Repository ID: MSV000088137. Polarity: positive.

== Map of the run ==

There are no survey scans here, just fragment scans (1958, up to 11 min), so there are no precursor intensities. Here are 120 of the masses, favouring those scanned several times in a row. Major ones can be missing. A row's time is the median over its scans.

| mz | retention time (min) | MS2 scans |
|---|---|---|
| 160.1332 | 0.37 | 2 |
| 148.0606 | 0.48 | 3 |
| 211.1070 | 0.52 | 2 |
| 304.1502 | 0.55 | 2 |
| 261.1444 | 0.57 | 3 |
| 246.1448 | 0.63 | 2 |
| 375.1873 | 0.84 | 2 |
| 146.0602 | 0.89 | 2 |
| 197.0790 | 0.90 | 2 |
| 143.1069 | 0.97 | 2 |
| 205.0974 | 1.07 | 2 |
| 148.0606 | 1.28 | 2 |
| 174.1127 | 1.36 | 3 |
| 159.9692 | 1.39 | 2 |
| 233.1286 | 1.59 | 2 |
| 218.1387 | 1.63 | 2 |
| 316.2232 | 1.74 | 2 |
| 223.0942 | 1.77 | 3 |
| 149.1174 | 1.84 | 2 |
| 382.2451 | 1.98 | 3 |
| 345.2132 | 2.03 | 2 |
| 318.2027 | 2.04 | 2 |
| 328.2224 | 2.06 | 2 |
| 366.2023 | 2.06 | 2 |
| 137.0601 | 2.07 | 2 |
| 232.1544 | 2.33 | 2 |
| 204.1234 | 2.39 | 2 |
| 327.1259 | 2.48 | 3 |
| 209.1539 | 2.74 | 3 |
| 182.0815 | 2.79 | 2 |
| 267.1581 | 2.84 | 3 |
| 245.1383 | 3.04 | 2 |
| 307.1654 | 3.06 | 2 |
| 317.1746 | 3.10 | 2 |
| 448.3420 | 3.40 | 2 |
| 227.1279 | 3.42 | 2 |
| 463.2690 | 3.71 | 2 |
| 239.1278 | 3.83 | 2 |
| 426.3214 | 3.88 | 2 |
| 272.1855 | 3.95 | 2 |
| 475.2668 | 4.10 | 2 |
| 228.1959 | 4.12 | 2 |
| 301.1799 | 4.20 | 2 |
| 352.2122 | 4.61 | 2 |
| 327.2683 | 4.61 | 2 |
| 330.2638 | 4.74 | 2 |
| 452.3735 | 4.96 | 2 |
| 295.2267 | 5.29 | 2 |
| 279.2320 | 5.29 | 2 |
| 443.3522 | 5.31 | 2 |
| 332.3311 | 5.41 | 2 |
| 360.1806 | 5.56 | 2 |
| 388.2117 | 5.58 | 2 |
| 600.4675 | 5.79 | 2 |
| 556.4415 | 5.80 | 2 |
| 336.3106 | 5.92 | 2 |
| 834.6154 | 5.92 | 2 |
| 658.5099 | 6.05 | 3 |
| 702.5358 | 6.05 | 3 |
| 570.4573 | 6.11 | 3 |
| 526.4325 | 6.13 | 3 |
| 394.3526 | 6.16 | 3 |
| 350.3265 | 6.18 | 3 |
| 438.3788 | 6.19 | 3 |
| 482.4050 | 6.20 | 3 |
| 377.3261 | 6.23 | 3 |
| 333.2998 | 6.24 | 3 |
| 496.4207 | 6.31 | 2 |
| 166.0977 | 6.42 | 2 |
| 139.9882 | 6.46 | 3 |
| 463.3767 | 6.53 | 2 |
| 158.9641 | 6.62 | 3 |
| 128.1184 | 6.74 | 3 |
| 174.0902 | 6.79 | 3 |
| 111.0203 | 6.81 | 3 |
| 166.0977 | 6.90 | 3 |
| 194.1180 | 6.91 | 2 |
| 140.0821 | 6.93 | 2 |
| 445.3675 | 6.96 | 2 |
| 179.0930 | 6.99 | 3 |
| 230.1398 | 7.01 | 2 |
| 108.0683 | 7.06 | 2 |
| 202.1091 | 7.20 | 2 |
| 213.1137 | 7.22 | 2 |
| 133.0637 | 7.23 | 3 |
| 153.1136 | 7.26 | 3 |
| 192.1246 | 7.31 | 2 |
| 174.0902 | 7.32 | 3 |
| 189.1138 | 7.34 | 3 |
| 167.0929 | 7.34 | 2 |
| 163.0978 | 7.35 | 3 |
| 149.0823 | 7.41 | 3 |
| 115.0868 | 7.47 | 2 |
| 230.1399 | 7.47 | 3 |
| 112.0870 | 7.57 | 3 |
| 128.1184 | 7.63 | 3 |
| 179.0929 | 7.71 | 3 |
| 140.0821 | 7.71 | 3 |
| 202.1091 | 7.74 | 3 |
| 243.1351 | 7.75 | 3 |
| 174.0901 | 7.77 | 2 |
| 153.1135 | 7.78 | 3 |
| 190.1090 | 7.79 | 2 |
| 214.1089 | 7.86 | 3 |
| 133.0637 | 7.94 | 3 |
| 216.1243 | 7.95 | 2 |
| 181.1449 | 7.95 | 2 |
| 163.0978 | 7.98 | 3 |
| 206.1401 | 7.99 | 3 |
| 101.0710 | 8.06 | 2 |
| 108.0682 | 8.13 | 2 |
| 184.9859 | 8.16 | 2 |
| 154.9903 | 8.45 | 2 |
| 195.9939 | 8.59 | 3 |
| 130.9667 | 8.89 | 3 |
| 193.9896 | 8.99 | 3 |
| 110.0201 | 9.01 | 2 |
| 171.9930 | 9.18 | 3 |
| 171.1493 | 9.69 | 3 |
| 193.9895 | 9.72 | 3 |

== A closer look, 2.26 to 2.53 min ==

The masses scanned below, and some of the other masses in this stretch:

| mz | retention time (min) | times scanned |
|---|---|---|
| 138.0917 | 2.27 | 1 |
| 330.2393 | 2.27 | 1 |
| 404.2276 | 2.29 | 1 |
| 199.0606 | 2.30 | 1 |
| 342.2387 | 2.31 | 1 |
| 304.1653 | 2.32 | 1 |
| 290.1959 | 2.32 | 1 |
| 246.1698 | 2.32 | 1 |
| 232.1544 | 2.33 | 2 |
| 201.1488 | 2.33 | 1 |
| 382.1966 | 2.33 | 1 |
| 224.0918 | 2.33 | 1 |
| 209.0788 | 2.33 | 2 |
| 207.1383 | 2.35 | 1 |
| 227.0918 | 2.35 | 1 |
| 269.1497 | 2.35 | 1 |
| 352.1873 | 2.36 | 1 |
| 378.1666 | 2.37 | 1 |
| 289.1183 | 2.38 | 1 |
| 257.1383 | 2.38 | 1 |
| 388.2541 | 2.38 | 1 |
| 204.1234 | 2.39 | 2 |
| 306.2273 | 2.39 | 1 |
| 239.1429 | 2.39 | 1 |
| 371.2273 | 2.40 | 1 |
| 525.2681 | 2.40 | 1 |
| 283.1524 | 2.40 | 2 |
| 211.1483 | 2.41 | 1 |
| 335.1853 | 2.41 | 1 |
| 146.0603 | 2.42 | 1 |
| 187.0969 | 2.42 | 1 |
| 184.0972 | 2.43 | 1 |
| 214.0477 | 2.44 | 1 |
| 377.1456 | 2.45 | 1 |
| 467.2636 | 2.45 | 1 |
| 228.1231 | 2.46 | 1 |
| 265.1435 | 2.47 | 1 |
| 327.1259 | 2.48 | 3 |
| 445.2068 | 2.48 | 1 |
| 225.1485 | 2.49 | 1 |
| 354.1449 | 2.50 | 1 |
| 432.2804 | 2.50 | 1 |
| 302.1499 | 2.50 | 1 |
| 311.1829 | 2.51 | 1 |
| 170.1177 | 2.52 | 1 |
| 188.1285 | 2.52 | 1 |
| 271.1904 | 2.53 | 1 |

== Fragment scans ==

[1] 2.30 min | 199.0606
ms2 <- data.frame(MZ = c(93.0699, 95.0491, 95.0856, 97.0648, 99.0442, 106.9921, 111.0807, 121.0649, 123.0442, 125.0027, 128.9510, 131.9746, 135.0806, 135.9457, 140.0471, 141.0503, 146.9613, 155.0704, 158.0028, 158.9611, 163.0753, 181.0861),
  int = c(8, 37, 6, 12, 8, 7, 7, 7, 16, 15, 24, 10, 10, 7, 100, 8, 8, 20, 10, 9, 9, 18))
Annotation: [M+H]+ of C9H10O5; a weak lead is Syringic acid, COc1cc(C(=O)O)cc(OC)c1O or something close to it.
Assigned peaks: 93.0699: C7H9+; 95.0491: C6H7O+; 97.0648: C6H9O+; 99.0442: C5H7O2+; 111.0807: C7H11O+ loss of C2O4; 121.0649: C8H9O+ loss of CH2O4; 123.0442: C7H7O2+ loss of C2H4O3; 140.0471: C7H8O3+•; 155.0704: C8H11O3+ loss of CO2
Chance of each structure for C9H10O5 [M+H]+: Syringic acid, COc1cc(C(=O)O)cc(OC)c1O (21%); 3-Hydroxy-4,5-dimethoxybenzoic acid, COc1cc(C(=O)O)cc(O)c1OC (12%); not listed (67%)

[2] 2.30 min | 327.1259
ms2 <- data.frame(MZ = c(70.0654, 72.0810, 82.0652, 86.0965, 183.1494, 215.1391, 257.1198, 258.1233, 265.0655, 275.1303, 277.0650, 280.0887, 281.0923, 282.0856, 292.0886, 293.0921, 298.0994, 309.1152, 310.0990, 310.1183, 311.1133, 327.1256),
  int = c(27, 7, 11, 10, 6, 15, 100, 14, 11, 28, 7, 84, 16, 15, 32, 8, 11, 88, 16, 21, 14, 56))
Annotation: [M+H]+ of C19H19ClN2O; a weak lead is OC1Cc2cccnc2C(=C2CCNCC2)c2ccc(Cl)cc21 or something close to it. Likely class: Benzazepines.
Assigned peaks: 70.0654: C4H8N+; 72.0810: C4H10N+; 82.0652: C5H8N+; 86.0965: C5H12N+; 257.1198: C19H15N+•; 265.0655: C17H12ClN+•; 280.0887: C18H15ClN+ loss of CH5NO; 292.0886: C19H15ClN+ loss of H2O + NH3; 298.0994: C18H17ClNO+ loss of CH3N; 309.1152: C19H18ClN2+ loss of H2O; 310.0990: C19H17ClNO+ loss of NH3; 327.1256: C19H20ClN2O+ precursor
Chance of each structure for C19H19ClN2O [M+H]+: OC1Cc2cccnc2C(=C2CCNCC2)c2ccc(Cl)cc21 (11%); OC1Cc2cc(Cl)ccc2C(=C2CCNCC2)c2ncccc21 (9%); [O-][n+]1cccc2c1C(=C1CCNCC1)c1ccc(Cl)cc1CC2 (4%); OC1(C2CCNCC2)c2ccc(Cl)cc2C=Cc2cccnc21 (3%); not listed (73%)

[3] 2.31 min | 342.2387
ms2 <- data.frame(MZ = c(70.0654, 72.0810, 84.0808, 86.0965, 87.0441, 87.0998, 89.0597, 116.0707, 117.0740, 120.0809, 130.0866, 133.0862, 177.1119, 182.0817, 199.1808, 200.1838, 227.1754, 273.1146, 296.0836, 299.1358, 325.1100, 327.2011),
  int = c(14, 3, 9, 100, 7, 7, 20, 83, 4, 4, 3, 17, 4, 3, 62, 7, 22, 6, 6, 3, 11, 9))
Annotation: [M+H]+ of C17H31N3O4; a weak lead is Ile-Ile-Pro, CCC(C)C(N)C(=O)NC(C(=O)N1CCCC1C(=O)O)C(C)CC or something close to it. Likely class: Carboxylic acids and derivatives.
Assigned peaks: 70.0654: C4H8N+; 84.0808: C5H10N+; 86.0965: C5H12N+; 87.0441: C4H7O2+; 116.0707: C5H10NO2+; 120.0809: C8H10N+; 199.1808: C11H23N2O+; 227.1754: C12H23N2O2+
Chance of each structure for C17H31N3O4 [M+H]+: Ile-Ile-Pro, CCC(C)C(N)C(=O)NC(C(=O)N1CCCC1C(=O)O)C(C)CC (24%); Ile-Leu-Pro, CCC(C)C(N)C(=O)NC(CC(C)C)C(=O)N1CCCC1C(=O)O (8%); Leu-Ile-Pro, CCC(C)C(NC(=O)C(N)CC(C)C)C(=O)N1CCCC1C(=O)O (5%); Leu-Leu-Pro, CC(C)CC(N)C(=O)NC(CC(C)C)C(=O)N1CCCC1C(=O)O (5%); not listed (58%)

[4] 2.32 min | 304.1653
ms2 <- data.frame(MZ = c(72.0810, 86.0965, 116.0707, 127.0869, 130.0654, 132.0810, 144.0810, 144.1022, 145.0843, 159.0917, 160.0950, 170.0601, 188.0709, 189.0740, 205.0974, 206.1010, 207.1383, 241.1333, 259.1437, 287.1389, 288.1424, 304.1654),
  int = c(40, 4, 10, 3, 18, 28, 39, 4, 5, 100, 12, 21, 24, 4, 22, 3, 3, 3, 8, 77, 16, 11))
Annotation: Likely Val-trp, CC(C)C(N)C(=O)NC(Cc1c[nH]c2ccccc12)C(=O)O or a close isomer (C16H21N3O3, [M+H]+).
Assigned peaks: 72.0810: C4H10N+; 116.0707: C5H10NO2+; 130.0654: C9H8N+; 132.0810: C9H10N+; 144.0810: C10H10N+; 159.0917: C10H11N2+; 170.0601: C11H8NO+; 188.0709: C11H10NO2+; 205.0974: C11H13N2O2+ loss of C5H9NO; 259.1437: C15H19N2O2+ loss of CH3NO; 287.1389: C16H19N2O3+ loss of NH3; 304.1654: C16H22N3O3+ precursor

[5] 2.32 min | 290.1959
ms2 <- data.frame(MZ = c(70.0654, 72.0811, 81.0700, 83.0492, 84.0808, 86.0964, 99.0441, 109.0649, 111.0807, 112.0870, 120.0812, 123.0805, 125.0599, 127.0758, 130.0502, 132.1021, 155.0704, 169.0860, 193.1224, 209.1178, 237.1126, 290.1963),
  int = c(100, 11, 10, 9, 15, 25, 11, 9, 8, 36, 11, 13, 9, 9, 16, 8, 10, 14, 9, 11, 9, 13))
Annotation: Ion formula probably C14H28NO5+. This scan alone may not settle the call.
Assigned peaks: 70.0654: C4H8N+; 72.0811: C4H10N+; 81.0700: C6H9+; 83.0492: C5H7O+; 84.0808: C5H10N+; 86.0964: C5H12N+; 99.0441: C5H7O2+; 109.0649: C7H9O+; 111.0807: C7H11O+; 120.0812: C8H10N+; 123.0805: C8H11O+; 125.0599: C7H9O2+; 127.0758: C7H11O2+; 130.0502: C5H8NO3+; 132.1021: C6H14NO2+; 155.0704: C8H11O3+; 193.1224: C12H17O2+; 209.1178: C12H17O3+; 290.1963: C14H28NO5+ precursor

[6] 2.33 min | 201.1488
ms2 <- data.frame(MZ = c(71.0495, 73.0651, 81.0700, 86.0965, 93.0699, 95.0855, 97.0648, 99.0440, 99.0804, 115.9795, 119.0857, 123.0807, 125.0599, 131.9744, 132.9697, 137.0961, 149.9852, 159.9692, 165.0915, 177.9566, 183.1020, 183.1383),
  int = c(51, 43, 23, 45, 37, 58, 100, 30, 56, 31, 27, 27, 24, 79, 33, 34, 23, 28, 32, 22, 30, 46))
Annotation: Precursor loses H2O to 183.1383. Fragments with one fitting formula: 99.0804 C6H11O+, 99.0440 C5H7O2+, 97.0648 C6H9O+, 95.0855 C7H11+, 81.0700 C6H9+, 73.0651 C4H9O+, 71.0495 C4H7O+.

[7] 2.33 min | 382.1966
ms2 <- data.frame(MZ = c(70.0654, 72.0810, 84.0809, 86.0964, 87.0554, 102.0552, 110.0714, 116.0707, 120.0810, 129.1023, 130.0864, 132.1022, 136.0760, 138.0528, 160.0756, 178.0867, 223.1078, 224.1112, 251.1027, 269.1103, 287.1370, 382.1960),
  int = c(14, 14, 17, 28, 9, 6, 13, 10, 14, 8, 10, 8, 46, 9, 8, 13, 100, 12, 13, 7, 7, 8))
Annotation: [M+H]+ of C18H27N3O6; a weak lead is Ser-Tyr-Ile, CCC(C)C(NC(=O)C(Cc1ccc(O)cc1)NC(=O)C(N)CO)C(=O)O or something close to it.
Assigned peaks: 70.0654: C4H8N+; 72.0810: C4H10N+; 84.0809: C5H10N+; 86.0964: C5H12N+; 87.0554: C3H7N2O+; 102.0552: C4H8NO2+; 110.0714: C5H8N3+; 116.0707: C5H10NO2+; 120.0810: C8H10N+; 129.1023: C6H13N2O+; 130.0864: C6H12NO2+; 132.1022: C6H14NO2+; 136.0760: C8H10NO+; 160.0756: C10H10NO+; 178.0867: C10H12NO2+; 223.1078: C11H15N2O3+; 251.1027: C12H15N2O4+; 382.1960: C18H28N3O6+ precursor
Chance of each structure for C18H27N3O6 [M+H]+: Ser-Tyr-Ile, CCC(C)C(NC(=O)C(Cc1ccc(O)cc1)NC(=O)C(N)CO)C(=O)O (17%); Ser-Tyr-Leu, CC(C)CC(NC(=O)C(Cc1ccc(O)cc1)NC(=O)C(N)CO)C(=O)O (13%); not listed (70%)

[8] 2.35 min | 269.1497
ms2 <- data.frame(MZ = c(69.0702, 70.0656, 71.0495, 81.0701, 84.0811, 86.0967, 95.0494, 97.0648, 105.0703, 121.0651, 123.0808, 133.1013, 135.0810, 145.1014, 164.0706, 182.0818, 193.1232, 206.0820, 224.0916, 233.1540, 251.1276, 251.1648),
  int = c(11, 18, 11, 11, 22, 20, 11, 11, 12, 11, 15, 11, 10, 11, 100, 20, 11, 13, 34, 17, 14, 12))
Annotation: C13H21N2O4+; most likely C13H17NO4 as [M+NH4]+. No structure assigned.
Assigned peaks: 69.0702: C5H9+; 70.0656: C4H8N+; 71.0495: C4H7O+; 81.0701: C6H9+; 84.0811: C5H10N+; 86.0967: C5H12N+; 95.0494: C6H7O+; 97.0648: C6H9O+; 105.0703: C8H9+; 121.0651: C8H9O+; 123.0808: C8H11O+; 133.1013: C10H13+; 135.0810: C9H11O+; 145.1014: C11H13+; 164.0706: C9H10NO2+; 182.0818: C9H12NO3+ loss of C4H9NO; 193.1232: C12H17O2+ loss of CH4N2O2; 206.0820: C11H12NO3+; 224.0916: C11H14NO4+ loss of C2H7N

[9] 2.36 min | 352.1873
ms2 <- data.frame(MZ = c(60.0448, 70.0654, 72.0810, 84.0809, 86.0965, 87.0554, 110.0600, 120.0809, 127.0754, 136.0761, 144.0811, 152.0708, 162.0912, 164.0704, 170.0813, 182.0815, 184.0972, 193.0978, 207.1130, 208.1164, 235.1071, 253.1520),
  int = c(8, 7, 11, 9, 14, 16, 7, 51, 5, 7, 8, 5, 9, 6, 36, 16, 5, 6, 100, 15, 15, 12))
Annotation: C17H26N3O5+; most likely C17H25N3O5 as [M+H]+. No structure assigned.
Assigned peaks: 60.0448: C2H6NO+; 70.0654: C4H8N+; 72.0810: C4H10N+; 84.0809: C5H10N+; 86.0965: C5H12N+; 87.0554: C3H7N2O+; 110.0600: C6H8NO+; 120.0809: C8H10N+; 127.0754: C7H11O2+; 136.0761: C8H10NO+; 144.0811: C10H10N+; 152.0708: C8H10NO2+; 162.0912: C10H12NO+; 164.0704: C9H10NO2+; 170.0813: C8H12NO3+; 182.0815: C9H12NO3+; 184.0972: C9H14NO3+; 193.0978: C10H13N2O2+; 207.1130: C11H15N2O2+; 235.1071: C12H15N2O3+
Chance of each structure for C17H25N3O5 [M+H]+: Ser-Phe-Val, CC(C)C(NC(=O)C(Cc1ccccc1)NC(=O)C(N)CO)C(=O)O (20%); not listed (80%)

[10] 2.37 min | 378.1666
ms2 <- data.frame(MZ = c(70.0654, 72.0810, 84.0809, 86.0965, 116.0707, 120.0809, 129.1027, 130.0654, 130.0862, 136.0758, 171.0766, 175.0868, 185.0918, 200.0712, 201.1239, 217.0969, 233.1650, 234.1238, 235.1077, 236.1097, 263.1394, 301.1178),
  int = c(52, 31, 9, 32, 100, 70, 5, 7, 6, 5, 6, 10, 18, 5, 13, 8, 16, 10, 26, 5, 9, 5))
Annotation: [M+H]+ of C18H23N3O6; a weak lead is Asp-Phe-Pro, NC(CC(=O)O)C(=O)NC(Cc1ccccc1)C(=O)N1CCCC1C(=O)O or something close to it.
Assigned peaks: 70.0654: C4H8N+; 72.0810: C4H10N+; 84.0809: C5H10N+; 86.0965: C5H12N+; 116.0707: C5H10NO2+; 120.0809: C8H10N+; 129.1027: C6H13N2O+; 130.0654: C9H8N+; 130.0862: C6H12NO2+; 136.0758: C8H10NO+; 171.0766: C7H11N2O3+; 175.0868: C10H11N2O+; 185.0918: C8H13N2O3+; 200.0712: C12H10NO2+; 201.1239: C9H17N2O3+; 217.0969: C12H13N2O2+; 233.1650: C14H21N2O+; 234.1238: C12H16N3O2+; 235.1077: C12H15N2O3+; 263.1394: C14H19N2O3+; 301.1178: C16H17N2O4+ loss of C2H7NO2

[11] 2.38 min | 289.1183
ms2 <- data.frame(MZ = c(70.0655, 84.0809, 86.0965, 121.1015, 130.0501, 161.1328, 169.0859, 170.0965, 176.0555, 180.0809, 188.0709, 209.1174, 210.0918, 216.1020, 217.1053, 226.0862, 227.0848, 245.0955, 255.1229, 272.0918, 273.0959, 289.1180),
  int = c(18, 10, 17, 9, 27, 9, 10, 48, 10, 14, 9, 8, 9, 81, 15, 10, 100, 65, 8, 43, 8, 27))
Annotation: C15H17N2O4+; most likely C15H16N2O4 as [M+H]+. No structure assigned. Likely class: Harmala alkaloids.
Assigned peaks: 70.0655: C4H8N+; 84.0809: C5H10N+; 86.0965: C5H12N+; 121.1015: C9H13+; 130.0501: C5H8NO3+; 161.1328: C12H17+; 169.0859: C9H13O3+; 170.0965: C12H12N+; 180.0809: C13H10N+; 188.0709: C11H10NO2+; 210.0918: C14H12NO+ loss of CH5NO3; 216.1020: C13H14NO2+ loss of C2H3NO2; 226.0862: C14H12NO2+ loss of CH5NO2; 272.0918: C15H14NO4+ loss of NH3; 289.1180: C15H17N2O4+ precursor
Chance of each structure for C15H16N2O4 [M+H]+: O=C(O)CCC1NC(C(=O)O)Cc2c1[nH]c1ccccc21 (50%); O=C(O)CCC1(C(=O)O)NCCc2c1[nH]c1ccccc21 (5%); not listed (45%)

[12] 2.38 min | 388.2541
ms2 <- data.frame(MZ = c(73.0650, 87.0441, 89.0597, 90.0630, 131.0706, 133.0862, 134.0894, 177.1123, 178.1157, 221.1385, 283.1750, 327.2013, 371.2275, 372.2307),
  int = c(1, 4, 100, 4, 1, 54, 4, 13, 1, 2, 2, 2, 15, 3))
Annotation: [M+NH4]+ of C16H34O9, probably Octaethylene glycol, OCCOCCOCCOCCOCCOCCOCCOCCO.
Assigned peaks: 89.0597: C4H9O2+; 133.0862: C6H13O3+; 177.1123: C8H17O4+; 371.2275: C16H35O9+ loss of NH3
Chance of each structure for C16H34O9 [M+NH4]+: Octaethylene glycol, OCCOCCOCCOCCOCCOCCOCCOCCO (90%); not listed (10%)

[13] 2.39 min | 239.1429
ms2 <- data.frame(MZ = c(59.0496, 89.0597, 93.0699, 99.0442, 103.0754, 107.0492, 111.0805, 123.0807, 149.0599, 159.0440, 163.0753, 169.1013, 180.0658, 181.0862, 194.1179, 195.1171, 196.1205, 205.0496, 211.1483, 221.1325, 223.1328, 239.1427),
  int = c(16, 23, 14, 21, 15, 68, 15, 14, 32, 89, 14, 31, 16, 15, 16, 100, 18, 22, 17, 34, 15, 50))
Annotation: Ion formula probably C17H19O+.
Assigned peaks: 59.0496: C3H7O+; 93.0699: C7H9+; 107.0492: C7H7O+; 111.0805: C7H11O+; 123.0807: C8H11O+; 169.1013: C13H13+ loss of C4H6O; 195.1171: C15H15+ loss of C2H4O; 211.1483: C16H19+ loss of CO; 221.1325: C17H17+ loss of H2O; 239.1427: C17H19O+ precursor

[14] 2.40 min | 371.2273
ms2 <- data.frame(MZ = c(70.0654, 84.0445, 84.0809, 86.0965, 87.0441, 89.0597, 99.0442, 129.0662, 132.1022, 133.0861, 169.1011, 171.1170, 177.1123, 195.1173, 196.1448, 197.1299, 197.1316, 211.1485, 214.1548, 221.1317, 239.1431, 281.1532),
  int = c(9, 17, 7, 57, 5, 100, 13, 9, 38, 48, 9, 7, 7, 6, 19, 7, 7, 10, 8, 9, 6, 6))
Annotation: Appears at about the same time as scan 12, and the two masses fit one molecule, C16H34O9, as [M+NH4]+ there and [M+H]+ here. Going by this scan only: Fragments with one fitting formula: 171.1170 C13H15+, 169.1011 C13H13+, 133.0861 C6H13O3+, 132.1022 C6H14NO2+, 129.0662 C5H9N2O2+, 99.0442 C5H7O2+, 89.0597 C4H9O2+, 87.0441 C4H7O2+, 86.0965 C5H12N+, 84.0809 C5H10N+, 84.0445 C4H6NO+, 70.0654 C4H8N+.

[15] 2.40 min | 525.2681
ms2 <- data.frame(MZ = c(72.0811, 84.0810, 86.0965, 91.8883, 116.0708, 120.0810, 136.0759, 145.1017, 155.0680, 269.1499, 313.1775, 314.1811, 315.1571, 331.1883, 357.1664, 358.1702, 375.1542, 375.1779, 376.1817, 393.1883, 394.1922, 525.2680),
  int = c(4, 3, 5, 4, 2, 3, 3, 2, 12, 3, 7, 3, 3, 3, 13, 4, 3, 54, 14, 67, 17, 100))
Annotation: Ion formula probably C25H42NaO10+.
Assigned peaks: 155.0680: C6H12NaO3+; 313.1775: C18H26NaO3+; 315.1571: C17H24NaO4+; 331.1883: C18H28NaO4+; 375.1779: C19H28NaO6+; 393.1883: C19H30NaO7+; 525.2680: C25H42NaO10+ precursor

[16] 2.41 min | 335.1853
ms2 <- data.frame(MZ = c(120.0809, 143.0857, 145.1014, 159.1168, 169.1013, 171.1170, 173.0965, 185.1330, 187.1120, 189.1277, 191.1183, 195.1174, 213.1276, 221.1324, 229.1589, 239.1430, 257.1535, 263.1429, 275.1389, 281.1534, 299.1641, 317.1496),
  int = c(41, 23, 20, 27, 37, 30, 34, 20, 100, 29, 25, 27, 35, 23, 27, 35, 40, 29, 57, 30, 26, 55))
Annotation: Precursor loses 2 H2O to 299.1641, 3 H2O to 281.1534, C6H10O4 to 189.1277. Fragments with one fitting formula: 171.1170 C13H15+, 169.1013 C13H13+, 159.1168 C12H15+, 145.1014 C11H13+, 143.0857 C11H11+, 120.0809 C8H10N+.

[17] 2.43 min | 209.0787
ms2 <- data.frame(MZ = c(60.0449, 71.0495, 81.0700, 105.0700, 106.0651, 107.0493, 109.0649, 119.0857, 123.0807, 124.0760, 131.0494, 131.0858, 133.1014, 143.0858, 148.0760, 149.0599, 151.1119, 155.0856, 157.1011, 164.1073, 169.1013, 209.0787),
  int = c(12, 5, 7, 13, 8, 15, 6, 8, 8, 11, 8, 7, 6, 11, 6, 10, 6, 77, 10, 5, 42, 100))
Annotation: Ion formula probably C9H14NaO4+. This ion alone may not settle the call. Some main peaks are unassigned, so the spectrum may be mixed.

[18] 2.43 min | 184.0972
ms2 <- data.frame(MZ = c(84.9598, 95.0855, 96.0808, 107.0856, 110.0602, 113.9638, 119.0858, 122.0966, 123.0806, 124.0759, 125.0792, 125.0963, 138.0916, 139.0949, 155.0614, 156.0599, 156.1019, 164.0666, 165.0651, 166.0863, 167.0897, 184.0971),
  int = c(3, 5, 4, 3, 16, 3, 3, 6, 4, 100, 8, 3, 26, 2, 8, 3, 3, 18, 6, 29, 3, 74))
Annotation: C9H14NO3+; most likely C9H13NO3 as [M+H]+. No structure assigned.
Assigned peaks: 95.0855: C7H11+ loss of C2H3NO3; 110.0602: C6H8NO+ loss of C3H6O2; 122.0966: C8H12N+ loss of CH2O3; 124.0759: C7H10NO+ loss of C2H4O2; 138.0916: C8H12NO+ loss of CH2O2; 166.0863: C9H12NO2+ loss of H2O; 184.0971: C9H14NO3+ precursor
Chance of each structure for C9H13NO3 [M+H]+: CC1(C)OC(=O)C2C(=O)NCCC21 (7%); O=C(O)CC12CCCN1C(=O)CC2 (in silico) (4%); not listed (89%)

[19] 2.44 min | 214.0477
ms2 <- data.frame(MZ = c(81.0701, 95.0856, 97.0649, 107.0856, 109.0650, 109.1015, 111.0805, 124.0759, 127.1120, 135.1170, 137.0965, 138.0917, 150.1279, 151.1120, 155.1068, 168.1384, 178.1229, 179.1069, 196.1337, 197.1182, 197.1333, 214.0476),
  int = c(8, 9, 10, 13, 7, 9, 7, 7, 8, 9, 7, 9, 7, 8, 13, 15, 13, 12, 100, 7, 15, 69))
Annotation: Ion formula C10H9NNaO3+; adduct and structure open. This ion alone may not settle the call. Some main peaks are unassigned, so the spectrum may be mixed.

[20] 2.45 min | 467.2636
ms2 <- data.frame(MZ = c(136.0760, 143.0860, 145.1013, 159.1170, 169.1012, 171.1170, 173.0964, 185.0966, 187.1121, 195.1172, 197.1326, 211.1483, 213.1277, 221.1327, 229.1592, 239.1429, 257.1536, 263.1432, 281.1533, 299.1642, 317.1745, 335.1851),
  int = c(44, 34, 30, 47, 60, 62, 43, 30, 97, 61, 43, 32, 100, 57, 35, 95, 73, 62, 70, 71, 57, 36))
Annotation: Fragments with one fitting formula: 171.1170 C13H15+, 169.1012 C13H13+, 159.1170 C12H15+, 145.1013 C11H13+, 143.0860 C11H11+, 136.0760 C8H10NO+.

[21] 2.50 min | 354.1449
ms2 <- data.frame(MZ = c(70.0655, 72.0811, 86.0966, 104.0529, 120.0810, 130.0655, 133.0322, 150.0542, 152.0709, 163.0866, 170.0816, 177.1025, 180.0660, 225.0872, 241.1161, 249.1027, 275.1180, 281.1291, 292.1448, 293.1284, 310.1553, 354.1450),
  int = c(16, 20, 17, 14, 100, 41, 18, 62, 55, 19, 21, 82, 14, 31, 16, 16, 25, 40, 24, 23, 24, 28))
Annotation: C19H20N3O4+; most likely C19H19N3O4 as [M+H]+. No structure assigned. This scan alone may not settle the call.
Assigned peaks: 70.0655: C4H8N+; 72.0811: C4H10N+; 86.0966: C5H12N+; 120.0810: C8H10N+; 130.0655: C9H8N+; 150.0542: C8H8NO2+; 152.0709: C8H10NO2+; 163.0866: C9H11N2O+; 170.0816: C8H12NO3+; 177.1025: C10H13N2O+; 180.0660: C9H10NO3+; 225.0872: C10H13N2O4+; 249.1027: C16H13N2O+; 275.1180: C18H15N2O+ loss of CH5NO3; 281.1291: C17H17N2O2+ loss of C2H3NO2; 292.1448: C18H18N3O+ loss of CH2O3; 293.1284: C18H17N2O2+ loss of CH3NO2; 310.1553: C18H20N3O2+ loss of CO2; 354.1450: C19H20N3O4+ precursor
Chance of each structure for C19H19N3O4 [M+H]+: Cc1ncc(CO)c(C2NC(C(=O)O)Cc3c2[nH]c2ccccc32)c1O (26%); Cc1ncc(CO)c(C=NC(Cc2c[nH]c3ccccc23)C(=O)O)c1O (6%); O=C(O)C1=CC(=CC=NC(Cc2c[nH]c3ccccc23)C(=O)O)CCN1 (5%); not listed (63%)

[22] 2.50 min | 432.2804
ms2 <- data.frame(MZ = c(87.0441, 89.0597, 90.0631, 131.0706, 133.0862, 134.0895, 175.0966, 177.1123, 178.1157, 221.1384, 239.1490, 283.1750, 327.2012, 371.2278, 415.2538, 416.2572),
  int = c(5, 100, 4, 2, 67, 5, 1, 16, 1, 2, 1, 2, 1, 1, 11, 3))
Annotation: [M+NH4]+ of C18H38O10, probably Nonaethylene glycol, OCCOCCOCCOCCOCCOCCOCCOCCOCCO. Likely class: Organooxygen compounds.
Assigned peaks: 87.0441: C4H7O2+; 89.0597: C4H9O2+; 133.0862: C6H13O3+; 177.1123: C8H17O4+; 415.2538: C18H39O10+ loss of NH3
Chance of each structure for C18H38O10 [M+NH4]+: Nonaethylene glycol, OCCOCCOCCOCCOCCOCCOCCOCCOCCO (88%); not listed (12%)

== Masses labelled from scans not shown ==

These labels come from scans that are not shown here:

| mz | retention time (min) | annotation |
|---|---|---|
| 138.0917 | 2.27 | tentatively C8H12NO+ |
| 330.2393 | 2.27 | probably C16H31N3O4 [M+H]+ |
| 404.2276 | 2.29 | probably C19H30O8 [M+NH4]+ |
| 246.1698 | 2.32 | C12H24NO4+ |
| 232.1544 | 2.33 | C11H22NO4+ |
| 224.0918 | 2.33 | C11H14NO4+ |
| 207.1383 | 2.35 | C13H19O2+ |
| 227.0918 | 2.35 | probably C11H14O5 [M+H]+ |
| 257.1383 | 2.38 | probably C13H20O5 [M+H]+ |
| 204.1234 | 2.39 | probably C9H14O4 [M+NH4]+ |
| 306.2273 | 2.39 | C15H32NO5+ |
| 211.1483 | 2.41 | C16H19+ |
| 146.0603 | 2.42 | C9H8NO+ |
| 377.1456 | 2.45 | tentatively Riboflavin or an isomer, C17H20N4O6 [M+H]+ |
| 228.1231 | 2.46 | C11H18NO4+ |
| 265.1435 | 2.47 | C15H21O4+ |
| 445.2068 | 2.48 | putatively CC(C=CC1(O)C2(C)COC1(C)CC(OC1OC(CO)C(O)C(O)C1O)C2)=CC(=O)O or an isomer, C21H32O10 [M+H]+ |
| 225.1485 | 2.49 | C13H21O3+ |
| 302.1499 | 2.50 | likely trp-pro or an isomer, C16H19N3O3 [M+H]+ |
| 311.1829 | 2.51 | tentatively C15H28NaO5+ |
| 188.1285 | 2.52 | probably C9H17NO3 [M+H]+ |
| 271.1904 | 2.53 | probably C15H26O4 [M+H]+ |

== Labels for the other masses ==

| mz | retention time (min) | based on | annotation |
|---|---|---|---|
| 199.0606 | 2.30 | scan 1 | tentatively Syringic acid or an isomer, C9H10O5 [M+H]+ |
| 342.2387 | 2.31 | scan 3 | tentatively Ile-Ile-Pro or an isomer, C17H31N3O4 [M+H]+ |
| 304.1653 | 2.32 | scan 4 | likely Val-trp or an isomer, C16H21N3O3 [M+H]+ |
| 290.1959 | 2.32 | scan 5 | tentatively C14H28NO5+ |
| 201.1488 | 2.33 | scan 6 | not assigned |
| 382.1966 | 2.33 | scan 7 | tentatively Ser-Tyr-Ile or an isomer, C18H27N3O6 [M+H]+ |
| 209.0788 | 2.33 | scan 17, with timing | probably [M+Na]+ of the molecule that gives 204.1234 (C9H14O4) |
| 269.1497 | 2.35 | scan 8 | probably C13H17NO4 [M+NH4]+ |
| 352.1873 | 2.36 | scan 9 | probably C17H25N3O5 [M+H]+ |
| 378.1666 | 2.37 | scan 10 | tentatively Asp-Phe-Pro or an isomer, C18H23N3O6 [M+H]+ |
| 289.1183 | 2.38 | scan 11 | probably C15H16N2O4 [M+H]+ |
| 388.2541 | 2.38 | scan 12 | likely Octaethylene glycol, C16H34O9 [M+NH4]+, usually a lab contaminant |
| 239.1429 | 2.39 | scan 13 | tentatively C17H19O+ |
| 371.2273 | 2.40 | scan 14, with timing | probably [M+H]+ of the molecule that gives 388.2541 (likely Octaethylene glycol), usually a lab contaminant |
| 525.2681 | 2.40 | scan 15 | tentatively C25H42NaO10+ |
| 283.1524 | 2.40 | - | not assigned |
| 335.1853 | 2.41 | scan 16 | not assigned |
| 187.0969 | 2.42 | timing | probably [M+H]+ of the molecule that gives 204.1234 (C9H14O4) |
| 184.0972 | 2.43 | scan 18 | probably C9H13NO3 [M+H]+ |
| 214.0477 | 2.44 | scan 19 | probably C10H9NNaO3+ (the spectrum may be mixed) |
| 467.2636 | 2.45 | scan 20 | not assigned |
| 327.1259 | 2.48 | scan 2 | tentatively OC1Cc2cccnc2C(=C2CCNCC2)c2ccc(Cl)cc21 or an isomer, C19H19ClN2O [M+H]+ |
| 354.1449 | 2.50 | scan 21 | probably C19H19N3O4 [M+H]+ |
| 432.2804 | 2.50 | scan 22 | likely Nonaethylene glycol, C18H38O10 [M+NH4]+, usually a lab contaminant |
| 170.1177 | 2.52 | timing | probably [M+H-H2O]+ of the molecule that gives 188.1285 (C9H17NO3) |

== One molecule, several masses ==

- At 2.38 min, 2 masses probably come from one molecule, likely Octaethylene glycol (C16H34O9), usually a lab contaminant: 388.2541 [M+NH4]+ and 371.2273 [M+H]+.
- At 2.39 min, 3 masses probably come from one molecule, C9H14O4: 204.1234 [M+NH4]+, 187.0969 [M+H]+ and 209.0788 [M+Na]+.
- At 2.52 min, 2 masses probably come from one molecule, C9H17NO3: 188.1285 [M+H]+ and 170.1177 [M+H-H2O]+.